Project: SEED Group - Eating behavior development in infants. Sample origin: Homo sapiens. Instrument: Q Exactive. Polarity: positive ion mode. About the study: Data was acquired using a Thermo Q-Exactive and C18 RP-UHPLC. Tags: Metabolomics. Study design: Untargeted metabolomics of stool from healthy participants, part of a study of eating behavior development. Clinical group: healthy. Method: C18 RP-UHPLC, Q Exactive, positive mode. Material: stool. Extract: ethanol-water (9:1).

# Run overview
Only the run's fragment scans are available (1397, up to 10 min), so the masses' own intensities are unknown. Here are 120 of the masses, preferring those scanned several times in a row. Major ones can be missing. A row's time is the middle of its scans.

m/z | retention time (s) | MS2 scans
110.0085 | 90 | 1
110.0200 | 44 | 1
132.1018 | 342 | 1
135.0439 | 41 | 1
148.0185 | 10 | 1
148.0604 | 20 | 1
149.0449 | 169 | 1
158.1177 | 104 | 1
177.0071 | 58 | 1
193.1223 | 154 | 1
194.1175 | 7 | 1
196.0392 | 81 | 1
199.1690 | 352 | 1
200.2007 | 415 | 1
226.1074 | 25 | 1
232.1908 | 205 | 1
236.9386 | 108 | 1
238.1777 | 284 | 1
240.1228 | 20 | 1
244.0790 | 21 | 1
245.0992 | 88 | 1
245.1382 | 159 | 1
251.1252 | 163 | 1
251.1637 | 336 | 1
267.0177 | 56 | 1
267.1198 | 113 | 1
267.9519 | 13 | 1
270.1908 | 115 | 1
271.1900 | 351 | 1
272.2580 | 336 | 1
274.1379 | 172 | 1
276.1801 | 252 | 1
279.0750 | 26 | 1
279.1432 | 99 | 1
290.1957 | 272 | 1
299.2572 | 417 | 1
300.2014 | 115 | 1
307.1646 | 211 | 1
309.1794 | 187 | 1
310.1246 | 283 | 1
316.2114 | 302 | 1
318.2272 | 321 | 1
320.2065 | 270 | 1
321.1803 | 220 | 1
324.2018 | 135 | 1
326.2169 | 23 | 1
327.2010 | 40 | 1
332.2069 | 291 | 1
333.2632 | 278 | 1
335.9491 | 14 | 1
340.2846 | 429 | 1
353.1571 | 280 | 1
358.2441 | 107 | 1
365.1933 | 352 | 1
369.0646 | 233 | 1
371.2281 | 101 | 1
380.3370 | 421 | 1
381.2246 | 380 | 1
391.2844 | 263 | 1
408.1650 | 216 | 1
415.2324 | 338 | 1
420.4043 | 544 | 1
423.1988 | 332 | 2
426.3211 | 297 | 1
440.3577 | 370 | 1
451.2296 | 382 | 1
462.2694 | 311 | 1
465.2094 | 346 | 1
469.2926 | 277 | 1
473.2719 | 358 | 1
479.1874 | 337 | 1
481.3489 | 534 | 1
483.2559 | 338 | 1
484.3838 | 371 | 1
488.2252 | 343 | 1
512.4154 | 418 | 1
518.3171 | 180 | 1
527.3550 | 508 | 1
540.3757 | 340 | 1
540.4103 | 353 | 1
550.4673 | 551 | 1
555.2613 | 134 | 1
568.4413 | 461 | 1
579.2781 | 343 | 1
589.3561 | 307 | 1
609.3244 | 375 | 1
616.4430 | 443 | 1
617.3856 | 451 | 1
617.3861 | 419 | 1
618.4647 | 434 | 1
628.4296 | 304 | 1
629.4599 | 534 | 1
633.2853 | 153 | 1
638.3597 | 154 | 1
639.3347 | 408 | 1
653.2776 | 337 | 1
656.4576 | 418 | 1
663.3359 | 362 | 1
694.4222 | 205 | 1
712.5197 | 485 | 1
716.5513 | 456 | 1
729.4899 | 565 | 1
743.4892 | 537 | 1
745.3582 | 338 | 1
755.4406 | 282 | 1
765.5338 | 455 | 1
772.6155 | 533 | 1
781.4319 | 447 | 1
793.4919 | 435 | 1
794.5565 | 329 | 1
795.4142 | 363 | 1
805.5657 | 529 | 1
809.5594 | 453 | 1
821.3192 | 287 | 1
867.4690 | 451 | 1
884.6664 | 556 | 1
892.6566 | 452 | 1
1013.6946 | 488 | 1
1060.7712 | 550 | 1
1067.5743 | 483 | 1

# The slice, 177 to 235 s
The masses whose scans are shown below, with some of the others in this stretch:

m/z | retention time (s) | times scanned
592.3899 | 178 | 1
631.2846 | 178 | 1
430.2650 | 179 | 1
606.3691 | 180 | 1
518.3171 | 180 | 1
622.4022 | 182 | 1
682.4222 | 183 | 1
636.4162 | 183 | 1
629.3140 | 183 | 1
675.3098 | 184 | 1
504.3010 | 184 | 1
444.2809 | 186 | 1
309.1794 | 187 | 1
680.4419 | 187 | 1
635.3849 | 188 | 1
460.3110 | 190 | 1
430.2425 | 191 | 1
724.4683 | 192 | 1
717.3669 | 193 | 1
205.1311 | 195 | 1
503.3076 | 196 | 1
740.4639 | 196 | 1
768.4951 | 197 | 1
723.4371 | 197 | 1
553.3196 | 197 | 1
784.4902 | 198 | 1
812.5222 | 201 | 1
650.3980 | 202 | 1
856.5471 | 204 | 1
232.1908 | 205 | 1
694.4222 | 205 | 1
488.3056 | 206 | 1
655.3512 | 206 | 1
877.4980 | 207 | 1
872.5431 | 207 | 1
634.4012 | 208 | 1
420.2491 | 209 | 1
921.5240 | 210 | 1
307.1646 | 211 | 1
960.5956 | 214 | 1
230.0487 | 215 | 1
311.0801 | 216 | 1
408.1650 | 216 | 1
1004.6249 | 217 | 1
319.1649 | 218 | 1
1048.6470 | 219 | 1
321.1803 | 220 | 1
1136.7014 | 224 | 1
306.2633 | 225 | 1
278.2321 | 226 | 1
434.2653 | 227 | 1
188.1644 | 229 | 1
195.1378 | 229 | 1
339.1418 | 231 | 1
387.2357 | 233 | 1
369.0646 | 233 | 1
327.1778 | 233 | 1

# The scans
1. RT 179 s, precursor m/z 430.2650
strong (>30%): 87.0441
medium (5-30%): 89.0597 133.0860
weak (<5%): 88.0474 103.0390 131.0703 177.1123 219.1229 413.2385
Likely formula C18H36O10 ([M+NH4]+, ion C18H40NO10+). Confidence 1.00.
Candidates for C18H36O10 [M+NH4]+, with the chance of each: CC(=O)OCCOCCOCCOCCOCCOCCOCCOCCO (in silico), p=0.19; OCCOCCOCCOC=COCCOCCOCCOCCOCCO, p=0.04; not listed, p=0.77
Peaks: 87.0441: C4H7O2+; 89.0597: C4H9O2+

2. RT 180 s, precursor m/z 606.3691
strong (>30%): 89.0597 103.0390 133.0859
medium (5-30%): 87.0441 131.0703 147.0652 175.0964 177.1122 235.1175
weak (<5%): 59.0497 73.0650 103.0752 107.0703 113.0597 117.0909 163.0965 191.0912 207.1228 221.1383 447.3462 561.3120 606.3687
Likely formula C26H52O14 ([M+NH4]+, ion C26H56NO14+). Confidence 0.99.
Candidates for C26H52O14 [M+NH4]+, with the chance of each: CCOC(=O)COCCOCCOCCOCCOCCOCCOCCOCCOCCOCCOCCO (in silico), p=0.11; COC(=O)CCOCCOCCOCCOCCOCCOCCOCCOCCOCCOCCOCCO, p=0.06; not listed, p=0.83
Peaks: 87.0441: C4H7O2+; 89.0597: C4H9O2+; 103.0390: C4H7O3+; 113.0597: C6H9O2+; 131.0703: C6H11O3+; 147.0652: C6H11O4+; 175.0964: C8H15O4+; 177.1122: C8H17O4+; 191.0912: C8H15O5+; 235.1175: C10H19O6+; 606.3687: precursor

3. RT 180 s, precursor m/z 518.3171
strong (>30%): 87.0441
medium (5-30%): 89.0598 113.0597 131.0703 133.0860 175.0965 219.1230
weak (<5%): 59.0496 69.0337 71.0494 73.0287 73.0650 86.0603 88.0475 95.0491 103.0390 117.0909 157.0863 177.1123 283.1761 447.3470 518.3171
Likely formula C22H44O12 ([M+NH4]+, ion C22H48NO12+). Confidence 0.97.
Candidates for C22H44O12 [M+NH4]+, with the chance of each: CC(=O)OCCOCCOCCOCCOCCOCCOCCOCCOCCOCCO (in silico), p=0.21; COC(=O)CCOCCOCCOCCOCCOCCOCCOCCOCCOCCO, p=0.03; not listed, p=0.76
Peaks: 87.0441: C4H7O2+; 89.0598: C4H9O2+; 113.0597: C6H9O2+; 131.0703: C6H11O3+; 175.0965: C8H15O4+; 219.1230: C10H19O5+; 518.3171: precursor

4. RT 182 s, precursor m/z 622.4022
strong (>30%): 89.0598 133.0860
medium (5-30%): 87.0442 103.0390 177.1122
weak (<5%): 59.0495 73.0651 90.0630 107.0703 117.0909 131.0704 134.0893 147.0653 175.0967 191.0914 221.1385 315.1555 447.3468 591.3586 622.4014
Likely formula C27H56O14 ([M+NH4]+, ion C27H60NO14+). Confidence 0.94.
Peaks: 87.0442: C4H7O2+; 89.0598: C4H9O2+; 103.0390: C4H7O3+; 131.0704: C6H11O3+; 177.1122: C8H17O4+; 622.4014: precursor

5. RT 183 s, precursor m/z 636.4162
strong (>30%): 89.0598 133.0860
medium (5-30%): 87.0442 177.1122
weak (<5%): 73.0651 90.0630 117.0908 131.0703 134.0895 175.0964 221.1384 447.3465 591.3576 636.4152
Likely formula C28H58O14 ([M+NH4]+, ion C28H62NO14+). Confidence 0.94. Likely class: Organooxygen compounds.
Candidates for C28H58O14 [M+NH4]+, with the chance of each: CCOCCOCCOCCOCCOCCOCCOCCOCCOCCOCCOCCOCCOCCO, p=0.19; OCCOCCOCCOCCOCCOCCOCCCCOCCOCCOCCOCCOCCOCCO (in silico), p=0.13; not listed, p=0.68
Peaks: 87.0442: C4H7O2+; 89.0598: C4H9O2+; 177.1122: C8H17O4+; 636.4152: precursor

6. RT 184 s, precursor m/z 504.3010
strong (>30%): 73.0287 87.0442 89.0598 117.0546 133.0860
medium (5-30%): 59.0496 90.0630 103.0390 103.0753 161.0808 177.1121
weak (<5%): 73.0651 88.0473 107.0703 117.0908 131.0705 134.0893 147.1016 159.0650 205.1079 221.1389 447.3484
Likely formula C21H42O12 ([M+NH4]+, ion C21H46NO12+). Confidence 0.93.
Candidates for C21H42O12 [M+NH4]+, with the chance of each: O=C(O)CCOCCOCCOCCOCCOCCOCCOCCOCCOCCO, p=0.14; COC(=O)COCCOCCOCCOCCOCCOCCOCCOCCOCCO, p=0.07; not listed, p=0.79
Peaks: 59.0496: C3H7O+; 73.0287: C3H5O2+; 87.0442: C4H7O2+; 89.0598: C4H9O2+; 103.0390: C4H7O3+; 103.0753: C5H11O2+; 117.0546: C5H9O3+; 131.0705: C6H11O3+; 161.0808: C7H13O4+; 177.1121: C8H17O4+

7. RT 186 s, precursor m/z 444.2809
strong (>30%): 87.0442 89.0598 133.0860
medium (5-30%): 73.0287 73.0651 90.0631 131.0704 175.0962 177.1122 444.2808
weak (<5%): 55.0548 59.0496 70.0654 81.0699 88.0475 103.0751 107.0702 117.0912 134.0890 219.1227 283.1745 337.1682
Likely formula C19H38O10 ([M+NH4]+, ion C19H42NO10+). Confidence 0.91.
Candidates for C19H38O10 [M+NH4]+, with the chance of each: COCCOCCOCCOCCOCCOCCOCCOCCC(=O)OC, p=0.14; OCCOCCOCCOCCOCCOCCOCCOCCOCC1CO1, p=0.05; not listed, p=0.81
Peaks: 73.0287: C3H5O2+; 73.0651: C4H9O+; 87.0442: C4H7O2+; 89.0598: C4H9O2+; 131.0704: C6H11O3+; 175.0962: C8H15O4+; 177.1122: C8H17O4+; 444.2808: precursor

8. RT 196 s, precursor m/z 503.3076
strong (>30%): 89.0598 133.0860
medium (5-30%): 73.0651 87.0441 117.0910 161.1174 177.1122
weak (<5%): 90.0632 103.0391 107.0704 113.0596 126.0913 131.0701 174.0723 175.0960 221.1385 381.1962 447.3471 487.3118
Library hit: undecaethylene glycol; C22H46O12; [M+H]+; OCCOCCOCCOCCOCCOCCOCCOCCOCCOCCOCCO.
Peaks: 87.0441: C4H7O2+; 89.0598: C4H9O2+ (*CCOCCO); 107.0704: C4H11O3+ (*OCCOCCO); 117.0910: C6H13O2+; 131.0701: C6H11O3+; 175.0960: C8H15O4+; 177.1122: C8H17O4+ (*CCOCCOCCOCCO); 221.1385: C10H21O5+ (*CCOCCOCCOCCOCCO)

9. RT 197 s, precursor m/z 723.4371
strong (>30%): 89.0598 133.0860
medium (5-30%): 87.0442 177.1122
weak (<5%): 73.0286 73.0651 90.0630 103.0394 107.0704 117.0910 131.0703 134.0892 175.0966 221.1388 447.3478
[M+H]+ of C32H66O17: HO-PEG16-OH, OCCOCCOCCOCCOCCOCCOCCOCCOCCOCCOCCOCCOCCOCCOCCOCCO. Confidence 0.95.
Candidates for C32H66O17 [M+H]+, with the chance of each: HO-PEG16-OH, OCCOCCOCCOCCOCCOCCOCCOCCOCCOCCOCCOCCOCCOCCOCCOCCO, p=0.95; not listed, p=0.05
Peaks: 87.0442: C4H7O2+; 89.0598: C4H9O2+ (*CCOCCO); 131.0703: C6H11O3+; 177.1122: C8H17O4+ (*CCOCCOCCOCCO)

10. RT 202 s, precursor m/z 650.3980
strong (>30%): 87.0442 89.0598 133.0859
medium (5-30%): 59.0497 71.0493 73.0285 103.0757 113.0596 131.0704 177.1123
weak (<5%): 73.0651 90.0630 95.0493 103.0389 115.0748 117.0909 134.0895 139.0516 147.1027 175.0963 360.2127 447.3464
Likely formula C28H56O15 ([M+NH4]+, ion C28H60NO15+). Confidence 0.94.
Candidates for C28H56O15 [M+NH4]+, with the chance of each: CCOC(=O)COCCOCCOCCOCCOCCOCCOCCOCCOCCOCCOCCOCCO (in silico), p=0.06; COC(=O)CCOCCOCCOCCOCCOCCOCCOCCOCCOCCOCCOCCOCCO, p=0.04; not listed, p=0.90
Peaks: 59.0497: C3H7O+; 71.0493: C4H7O+; 73.0285: C3H5O2+; 87.0442: C4H7O2+; 89.0598: C4H9O2+; 103.0757: C5H11O2+; 113.0596: C6H9O2+; 131.0704: C6H11O3+; 177.1123: C8H17O4+

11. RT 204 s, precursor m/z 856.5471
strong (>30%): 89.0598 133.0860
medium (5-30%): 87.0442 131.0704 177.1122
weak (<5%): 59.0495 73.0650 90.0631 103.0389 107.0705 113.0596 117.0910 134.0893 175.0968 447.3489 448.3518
Ion formula probably C38H82NO19+. Confidence 0.66. Likely class: Organooxygen compounds.
Candidates for C38H78O19 [M+NH4]+, with the chance of each: CCC(CO)(COCCOCCOCCOCCOCCOCCOCCOCCO)COCCOCCOCCOCCOCCOCCOCCOCCO (in silico), p=0.08; OCCOCCOCCOCCOCCOCCOCCOCCOCCCCOCCOCCOCCOCCOCCOCCOCCOCCOCCO, p=0.04; not listed, p=0.88
Peaks: 87.0442: C4H7O2+; 89.0598: C4H9O2+; 131.0704: C6H11O3+; 177.1122: C8H17O4+

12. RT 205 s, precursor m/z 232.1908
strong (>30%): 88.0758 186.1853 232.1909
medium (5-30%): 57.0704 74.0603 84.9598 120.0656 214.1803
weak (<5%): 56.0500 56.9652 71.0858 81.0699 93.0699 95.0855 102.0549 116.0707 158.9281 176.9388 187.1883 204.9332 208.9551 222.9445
Likely formula C12H25NO3 ([M+H]+, ion C12H26NO3+). Confidence 0.97.
Candidates for C12H25NO3 [M+H]+, with the chance of each: CCCCCCCCN(CCO)CC(=O)O (in silico), p=0.15; not listed, p=0.85
Peaks: 56.0500: C3H6N+; 57.0704: C4H9+; 71.0858: C5H11+; 74.0603: C3H8NO+; 88.0758: C4H10NO+; 93.0699: C7H9+; 95.0855: C7H11+; 102.0549: C4H8NO2+; 120.0656: C4H10NO3+; 186.1853: C11H24NO+ loss of CH2O2; 214.1803: C12H24NO2+ loss of H2O; 232.1909: precursor

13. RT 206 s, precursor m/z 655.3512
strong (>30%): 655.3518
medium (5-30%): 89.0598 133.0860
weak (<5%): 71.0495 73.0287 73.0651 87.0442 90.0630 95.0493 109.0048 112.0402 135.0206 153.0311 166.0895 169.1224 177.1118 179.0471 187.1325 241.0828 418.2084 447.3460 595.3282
Appears at about the same time as scan 10, and together they fit one molecule, C28H56O15, as [M+NH4]+ there and [M+Na]+ here. So this ion is probably C28H56NaO15+.
Peaks: 71.0495: C4H7O+; 87.0442: C4H7O2+; 89.0598: C4H9O2+; 177.1118: C8H17O4+; 187.1325: C10H19O3+; 595.3282: C26H52NaO13+ loss of C2H4O2; 655.3518: precursor

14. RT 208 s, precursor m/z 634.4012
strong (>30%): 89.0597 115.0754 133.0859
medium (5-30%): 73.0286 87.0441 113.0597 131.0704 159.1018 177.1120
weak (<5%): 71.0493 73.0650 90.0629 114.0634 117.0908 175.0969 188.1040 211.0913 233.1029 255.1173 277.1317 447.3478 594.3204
Likely formula C28H56O14 ([M+NH4]+, ion C28H60NO14+). Confidence 0.97.
Candidates for C28H56O14 [M+NH4]+, with the chance of each: C=COCCOCCOCCOCCOCCOCCOCCOCCOCCOCCOCCOCCOCCO (in silico), p=0.09; OCCOCCOCCOCCOCCOCCOCC=CCOCCOCCOCCOCCOCCOCCO (in silico), p=0.04; CCCC(=O)OCCOCCOCCOCCOCCOCCOCCOCCOCCOCCOCCOCCO, p=0.04; not listed, p=0.83
Peaks: 71.0493: C4H7O+; 73.0286: C3H5O2+; 73.0650: C4H9O+; 87.0441: C4H7O2+; 89.0597: C4H9O2+; 113.0597: C6H9O2+; 115.0754: C6H11O2+; 117.0908: C6H13O2+; 131.0704: C6H11O3+; 159.1018: C8H15O3+; 177.1120: C8H17O4+

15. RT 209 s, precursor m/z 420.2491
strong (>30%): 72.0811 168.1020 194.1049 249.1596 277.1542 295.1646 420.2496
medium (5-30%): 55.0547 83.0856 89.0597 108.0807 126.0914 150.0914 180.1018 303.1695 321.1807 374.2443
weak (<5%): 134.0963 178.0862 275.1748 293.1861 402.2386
Ion formula C22H34N3O5+; adduct and structure open. Confidence 0.98.
Peaks: 55.0547: C4H7+; 72.0811: C4H10N+; 83.0856: C6H11+; 108.0807: C7H10N+; 126.0914: C7H12NO+; 134.0963: C9H12N+; 150.0914: C9H12NO+; 168.1020: C9H14NO2+; 178.0862: C10H12NO2+; 180.1018: C10H14NO2+; 194.1049: C10H14N2O2+•; 249.1596: C14H21N2O2+; 275.1748: C16H23N2O2+; 277.1542: C15H21N2O3+; 293.1861: C16H25N2O3+; 295.1646: C15H23N2O4+; 303.1695: C17H23N2O3+; 321.1807: C17H25N2O4+ loss of C5H9NO; 374.2443: C21H32N3O3+ loss of CH2O2; 402.2386: C22H32N3O4+ loss of H2O; 420.2496: precursor

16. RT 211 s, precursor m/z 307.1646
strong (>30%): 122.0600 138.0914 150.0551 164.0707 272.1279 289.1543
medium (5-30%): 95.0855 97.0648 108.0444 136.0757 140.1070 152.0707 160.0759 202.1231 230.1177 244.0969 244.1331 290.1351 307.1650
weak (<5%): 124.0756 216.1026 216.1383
Ion formula C16H23N2O4+; adduct and structure open. Confidence 0.98.
Peaks: 95.0855: C7H11+; 97.0648: C6H9O+; 108.0444: C6H6NO+; 122.0600: C7H8NO+; 124.0756: C7H10NO+; 136.0757: C8H10NO+; 138.0914: C8H12NO+; 140.1070: C8H14NO+; 150.0551: C8H8NO2+; 152.0707: C8H10NO2+; 160.0759: C10H10NO+; 164.0707: C9H10NO2+; 202.1231: C13H16NO+; 216.1026: C13H14NO2+ loss of C3H9NO2; 216.1383: C14H18NO+ loss of C2H5NO3; 230.1177: C14H16NO2+ loss of C2H7NO2; 244.0969: C14H14NO3+; 244.1331: C15H18NO2+ loss of CH5NO2; 272.1279: C16H18NO3+ loss of H2O + NH3; 289.1543: C16H21N2O3+ loss of H2O; 307.1650: precursor

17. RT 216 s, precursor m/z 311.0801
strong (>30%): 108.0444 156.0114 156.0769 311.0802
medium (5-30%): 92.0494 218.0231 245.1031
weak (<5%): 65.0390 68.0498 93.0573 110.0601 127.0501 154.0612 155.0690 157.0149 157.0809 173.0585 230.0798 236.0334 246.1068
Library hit: Sulfadimethoxine; C12H14N4O4S; [M+H]+; COc1cc(NS(=O)(=O)c2ccc(N)cc2)nc(OC)n1. The spectrum does not separate it from Sulfadoxine (COc1ncnc(NS(=O)(=O)c2ccc(N)cc2)c1OC).
Peaks: 65.0390: C5H5+; 92.0494: C6H6N+; 108.0444: C6H6NO+; 110.0601: C6H8NO+; 127.0501: C5H7N2O2+; 154.0612: C6H8N3O2+; 156.0114: C6H6NO2S+; 156.0769: C6H10N3O2+; 218.0231: C6H8N3O4S+ loss of C6H7N; 245.1031: C12H13N4O2+ loss of H2O2S; 311.0802: precursor

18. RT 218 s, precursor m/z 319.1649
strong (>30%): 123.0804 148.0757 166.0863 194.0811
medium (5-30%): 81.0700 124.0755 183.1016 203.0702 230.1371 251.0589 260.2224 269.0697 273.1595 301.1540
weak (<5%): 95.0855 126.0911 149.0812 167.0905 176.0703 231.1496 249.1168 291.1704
Likely formula C17H22N2O4 ([M+H]+, ion C17H23N2O4+). Confidence 0.85.
Peaks: 81.0700: C6H9+; 95.0855: C7H11+; 123.0804: C8H11O+; 124.0755: C7H10NO+; 148.0757: C9H10NO+; 166.0863: C9H12NO2+; 176.0703: C10H10NO2+; 183.1016: C10H15O3+; 194.0811: C10H12NO3+; 203.0702: C12H11O3+; 273.1595: C16H21N2O2+ loss of CH2O2; 301.1540: C17H21N2O3+ loss of H2O

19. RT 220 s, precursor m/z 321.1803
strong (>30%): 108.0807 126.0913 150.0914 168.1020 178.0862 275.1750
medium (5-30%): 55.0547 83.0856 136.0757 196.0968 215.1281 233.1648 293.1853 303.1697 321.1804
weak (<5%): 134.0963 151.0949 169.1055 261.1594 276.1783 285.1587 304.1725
Likely formula C17H24N2O4 ([M+H]+, ion C17H25N2O4+). Confidence 0.92.
Peaks: 55.0547: C4H7+; 83.0856: C6H11+; 108.0807: C7H10N+; 126.0913: C7H12NO+; 134.0963: C9H12N+; 136.0757: C8H10NO+; 150.0914: C9H12NO+; 168.1020: C9H14NO2+; 178.0862: C10H12NO2+; 196.0968: C10H14NO3+; 215.1281: C11H19O4+; 233.1648: C14H21N2O+ loss of C3H4O3; 261.1594: C15H21N2O2+ loss of C2H4O2; 275.1750: C16H23N2O2+ loss of CH2O2; 293.1853: C16H25N2O3+ loss of CO; 303.1697: C17H23N2O3+ loss of H2O; 321.1804: precursor

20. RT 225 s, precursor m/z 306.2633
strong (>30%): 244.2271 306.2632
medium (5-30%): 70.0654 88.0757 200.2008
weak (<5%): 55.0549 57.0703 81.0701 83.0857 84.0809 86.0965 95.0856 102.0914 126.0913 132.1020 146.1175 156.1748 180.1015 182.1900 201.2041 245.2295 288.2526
Ion formula C16H36NO4+; adduct and structure open. Confidence 0.99.
Peaks: 70.0654: C4H8N+; 88.0757: C4H10NO+; 102.0914: C5H12NO+; 132.1020: C6H14NO2+; 146.1175: C7H16NO2+; 156.1748: C10H22N+; 200.2008: C12H26NO+; 244.2271: C14H30NO2+ loss of C2H6O2; 288.2526: C16H34NO3+ loss of H2O; 306.2632: precursor

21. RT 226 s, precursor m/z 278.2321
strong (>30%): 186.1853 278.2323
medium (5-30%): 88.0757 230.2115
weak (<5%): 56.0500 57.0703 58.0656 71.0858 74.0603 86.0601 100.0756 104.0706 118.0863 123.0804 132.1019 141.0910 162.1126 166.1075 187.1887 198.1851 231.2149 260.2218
Likely formula C14H31NO4 ([M+H]+, ion C14H32NO4+). Confidence 0.92.
Candidates for C14H31NO4 [M+H]+, with the chance of each: CCCCCCCC[N+]([O-])(CCO)CCOCCO (in silico), p=0.18; 3-[2,3-dihydroxypropyl(octyl)amino]propane-1,2-diol, CCCCCCCCN(CC(O)CO)CC(O)CO, p=0.04; not listed, p=0.78
Peaks: 56.0500: C3H6N+; 58.0656: C3H8N+; 74.0603: C3H8NO+; 86.0601: C4H8NO+; 88.0757: C4H10NO+; 104.0706: C4H10NO2+; 132.1019: C6H14NO2+; 162.1126: C7H16NO3+; 166.1075: C6H16NO4+; 186.1853: C11H24NO+ loss of C3H8O3; 230.2115: C13H28NO2+ loss of CH4O2; 260.2218: C14H30NO3+ loss of H2O; 278.2323: precursor

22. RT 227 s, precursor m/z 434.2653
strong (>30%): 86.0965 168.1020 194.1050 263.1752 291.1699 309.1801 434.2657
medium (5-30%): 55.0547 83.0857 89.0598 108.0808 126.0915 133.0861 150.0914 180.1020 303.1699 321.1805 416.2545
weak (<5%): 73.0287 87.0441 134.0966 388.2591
Ion formula C23H36N3O5+; adduct and structure open. Confidence 0.98.
Peaks: 55.0547: C4H7+; 73.0287: C3H5O2+; 83.0857: C6H11+; 86.0965: C5H12N+; 87.0441: C4H7O2+; 108.0808: C7H10N+; 126.0915: C7H12NO+; 134.0966: C9H12N+; 150.0914: C9H12NO+; 168.1020: C9H14NO2+; 180.1020: C10H14NO2+; 194.1050: C10H14N2O2+•; 263.1752: C15H23N2O2+; 291.1699: C16H23N2O3+; 303.1699: C17H23N2O3+; 309.1801: C16H25N2O4+; 321.1805: C17H25N2O4+; 388.2591: C22H34N3O3+ loss of CH2O2; 416.2545: C23H34N3O4+ loss of H2O; 434.2657: precursor

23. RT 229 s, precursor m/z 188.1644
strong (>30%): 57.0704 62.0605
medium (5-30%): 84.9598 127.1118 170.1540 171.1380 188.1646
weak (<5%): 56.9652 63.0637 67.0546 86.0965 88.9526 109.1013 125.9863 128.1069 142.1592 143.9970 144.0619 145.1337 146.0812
Likely formula C10H21NO2 ([M+H]+, ion C10H22NO2+). Confidence 0.98.
Candidates for C10H21NO2 [M+H]+, with the chance of each: NAE 8:0, CCCCCCCC(=O)NCCO, p=0.44; not listed, p=0.56
Peaks: 57.0704: C4H9+; 62.0605: C2H8NO+; 109.1013: C8H13+; 127.1118: C8H15O+ loss of C2H7NO; 170.1540: C10H20NO+ loss of H2O; 171.1380: C10H19O2+ loss of NH3; 188.1646: precursor

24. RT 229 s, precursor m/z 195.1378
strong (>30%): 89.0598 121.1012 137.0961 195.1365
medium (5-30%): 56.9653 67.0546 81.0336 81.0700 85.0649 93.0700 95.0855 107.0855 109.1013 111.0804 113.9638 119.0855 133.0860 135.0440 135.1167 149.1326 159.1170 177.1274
Ion formula C12H19O2+; adduct and structure open. Confidence 1.00.
Peaks: 67.0546: C5H7+; 81.0336: C5H5O+; 81.0700: C6H9+; 85.0649: C5H9O+; 93.0700: C7H9+; 95.0855: C7H11+; 107.0855: C8H11+ loss of C4H8O2; 109.1013: C8H13+ loss of C4H6O2; 111.0804: C7H11O+ loss of C5H8O; 119.0855: C9H11+ loss of C3H8O2; 121.1012: C9H13+ loss of C3H6O2; 135.1167: C10H15+ loss of C2H4O2; 137.0961: C9H13O+ loss of C3H6O; 149.1326: C11H17+ loss of CH2O2; 159.1170: C12H15+ loss of 2 H2O; 177.1274: C12H17O+ loss of H2O; 195.1365: precursor

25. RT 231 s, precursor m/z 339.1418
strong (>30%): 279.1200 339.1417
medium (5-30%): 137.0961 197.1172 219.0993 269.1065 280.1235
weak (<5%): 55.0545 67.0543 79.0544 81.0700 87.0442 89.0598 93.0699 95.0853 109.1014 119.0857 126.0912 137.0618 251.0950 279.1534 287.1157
Likely formula C15H24O7 ([M+Na]+, ion C15H24NaO7+). Confidence 0.95.
Candidates for C15H24O7 [M+Na]+, with the chance of each: CC(=O)OCC(OC(C)=O)C1(C)CCC(C(C)OC(C)=O)O1, p=0.09; CC(=O)OC(C)C1OC(OC(C)=O)C(OC(C)=O)C(C)C1C, p=0.08; CC(=O)OCC1CC(C)C(OC(C)=O)C(OC(C)=O)C(C)O1, p=0.07; CCC1OC(COC(C)=O)C(OC(C)=O)C(C)C1OC(C)=O, p=0.04; not listed, p=0.72
Peaks: 79.0544: C6H7+; 87.0442: C4H7O2+; 89.0598: C4H9O2+; 93.0699: C7H9+; 95.0853: C7H11+; 109.1014: C8H13+; 119.0857: C9H11+; 137.0961: C9H13O+; 197.1172: C11H17O3+; 219.0993: C11H16NaO3+; 279.1200: C13H20NaO5+ loss of C2H4O2; 339.1417: precursor

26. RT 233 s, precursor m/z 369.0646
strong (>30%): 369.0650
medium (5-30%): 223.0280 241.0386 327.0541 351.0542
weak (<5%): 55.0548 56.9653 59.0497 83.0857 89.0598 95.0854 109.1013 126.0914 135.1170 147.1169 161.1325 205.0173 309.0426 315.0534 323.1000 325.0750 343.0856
Losses from the precursor: H2O to 351.0542, C2H2O to 327.0541, CO2 to 325.0750, C2H4O2 to 309.0426. By mass alone: 161.1325 C12H17+, 147.1169 C11H15+, 135.1170 C10H15+, 109.1013 C8H13+, 95.0854 C7H11+, 89.0598 C4H9O2+, 83.0857 C6H11+, 59.0497 C3H7O+, 55.0548 C4H7+. Often a marker: 89.0598 (polyethylene glycol unit); isomers are possible.

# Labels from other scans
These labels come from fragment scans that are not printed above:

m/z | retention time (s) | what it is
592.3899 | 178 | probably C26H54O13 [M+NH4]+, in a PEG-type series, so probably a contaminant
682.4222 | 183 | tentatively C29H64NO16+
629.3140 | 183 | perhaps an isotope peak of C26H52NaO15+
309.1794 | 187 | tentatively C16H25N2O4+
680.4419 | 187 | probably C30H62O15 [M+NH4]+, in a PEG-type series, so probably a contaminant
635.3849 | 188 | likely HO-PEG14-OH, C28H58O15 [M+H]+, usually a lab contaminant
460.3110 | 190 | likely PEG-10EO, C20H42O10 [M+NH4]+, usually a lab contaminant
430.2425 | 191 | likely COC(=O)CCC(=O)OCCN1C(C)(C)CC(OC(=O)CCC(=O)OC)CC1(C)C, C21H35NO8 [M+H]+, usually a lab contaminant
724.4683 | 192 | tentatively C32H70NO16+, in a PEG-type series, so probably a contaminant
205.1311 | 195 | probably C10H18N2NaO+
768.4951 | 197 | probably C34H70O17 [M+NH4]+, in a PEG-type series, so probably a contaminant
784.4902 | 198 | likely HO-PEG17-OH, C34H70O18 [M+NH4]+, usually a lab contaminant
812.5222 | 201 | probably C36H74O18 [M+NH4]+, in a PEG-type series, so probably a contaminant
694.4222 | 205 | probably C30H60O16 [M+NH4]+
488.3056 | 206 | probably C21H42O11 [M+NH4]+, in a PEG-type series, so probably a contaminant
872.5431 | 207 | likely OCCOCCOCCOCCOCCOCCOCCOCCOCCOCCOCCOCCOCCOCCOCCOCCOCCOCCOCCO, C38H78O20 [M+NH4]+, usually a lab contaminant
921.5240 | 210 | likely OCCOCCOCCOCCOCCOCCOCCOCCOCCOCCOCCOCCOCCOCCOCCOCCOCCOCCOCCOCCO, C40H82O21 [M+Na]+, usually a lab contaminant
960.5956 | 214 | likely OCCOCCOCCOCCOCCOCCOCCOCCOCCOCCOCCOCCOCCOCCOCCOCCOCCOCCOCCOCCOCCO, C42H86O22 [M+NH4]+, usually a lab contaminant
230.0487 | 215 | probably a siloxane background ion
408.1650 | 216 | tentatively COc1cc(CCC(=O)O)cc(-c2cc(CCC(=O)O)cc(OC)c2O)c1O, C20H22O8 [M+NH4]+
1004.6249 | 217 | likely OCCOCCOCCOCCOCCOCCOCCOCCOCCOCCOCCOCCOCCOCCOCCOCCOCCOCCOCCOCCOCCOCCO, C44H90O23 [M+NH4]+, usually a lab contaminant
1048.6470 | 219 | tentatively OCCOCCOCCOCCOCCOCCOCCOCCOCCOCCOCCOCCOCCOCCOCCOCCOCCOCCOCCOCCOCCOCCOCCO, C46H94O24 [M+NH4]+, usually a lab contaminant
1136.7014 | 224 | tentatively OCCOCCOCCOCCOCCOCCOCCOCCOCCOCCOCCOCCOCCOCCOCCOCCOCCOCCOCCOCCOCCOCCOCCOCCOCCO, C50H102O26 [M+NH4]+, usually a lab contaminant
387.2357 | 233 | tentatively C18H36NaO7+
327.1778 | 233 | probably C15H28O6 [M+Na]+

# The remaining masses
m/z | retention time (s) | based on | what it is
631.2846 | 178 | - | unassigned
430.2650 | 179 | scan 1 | probably C18H36O10 [M+NH4]+
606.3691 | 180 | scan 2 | probably C26H52O14 [M+NH4]+
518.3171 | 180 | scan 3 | probably C22H44O12 [M+NH4]+
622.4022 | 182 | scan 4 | probably C27H56O14 [M+NH4]+
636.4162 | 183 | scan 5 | probably C28H58O14 [M+NH4]+, in a PEG-type series, so probably a contaminant
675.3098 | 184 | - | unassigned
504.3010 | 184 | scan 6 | probably C21H42O12 [M+NH4]+
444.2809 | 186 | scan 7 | probably C19H38O10 [M+NH4]+, in a PEG-type series, so probably a contaminant
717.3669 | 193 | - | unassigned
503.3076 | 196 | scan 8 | putatively undecaethylene glycol, C22H46O12 [M+H]+, usually a lab contaminant
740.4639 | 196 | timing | probably [M+NH4]+ of the molecule that gives 723.4371 (HO-PEG16-OH), usually a lab contaminant
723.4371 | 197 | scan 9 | HO-PEG16-OH, C32H66O17 [M+H]+, usually a lab contaminant
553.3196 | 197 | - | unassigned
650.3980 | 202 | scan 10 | probably C28H56O15 [M+NH4]+
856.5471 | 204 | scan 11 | tentatively C38H82NO19+, in a PEG-type series, so probably a contaminant
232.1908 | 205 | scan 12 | probably C12H25NO3 [M+H]+
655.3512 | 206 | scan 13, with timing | probably [M+Na]+ of the molecule that gives 650.3980 (C28H56O15)
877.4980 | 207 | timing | probably [M+Na]+ of the molecule that gives 872.5431 (C38H78O20), usually a lab contaminant
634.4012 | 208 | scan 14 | probably C28H56O14 [M+NH4]+
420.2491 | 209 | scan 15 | C22H34N3O5+
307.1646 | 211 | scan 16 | C16H23N2O4+
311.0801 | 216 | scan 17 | putatively Sulfadimethoxine or an isomer, C12H14N4O4S [M+H]+, often an added standard
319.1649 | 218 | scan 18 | probably C17H22N2O4 [M+H]+
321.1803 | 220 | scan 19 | probably C17H24N2O4 [M+H]+
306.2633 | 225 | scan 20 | C16H36NO4+
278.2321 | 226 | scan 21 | probably C14H31NO4 [M+H]+
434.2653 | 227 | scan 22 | C23H36N3O5+
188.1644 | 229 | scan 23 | probably C10H21NO2 [M+H]+
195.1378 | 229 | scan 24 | C12H19O2+
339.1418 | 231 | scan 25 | probably C15H24O7 [M+Na]+
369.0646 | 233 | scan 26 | unassigned

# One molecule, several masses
- At 197 s, 2 masses probably come from one molecule, HO-PEG16-OH (C32H66O17), usually a lab contaminant: 723.4371 [M+H]+ and 740.4639 [M+NH4]+.
- At 202 s, 2 masses probably come from one molecule, C28H56O15: 650.3980 [M+NH4]+ and 655.3512 [M+Na]+.
- At 207 s, 2 masses probably come from one molecule, likely OCCOCCOCCOCCOCCOCCOCCOCCOCCOCCOCCOCCOCCOCCOCCOCCOCCOCCOCCO (C38H78O20), usually a lab contaminant: 872.5431 [M+NH4]+ and 877.4980 [M+Na]+.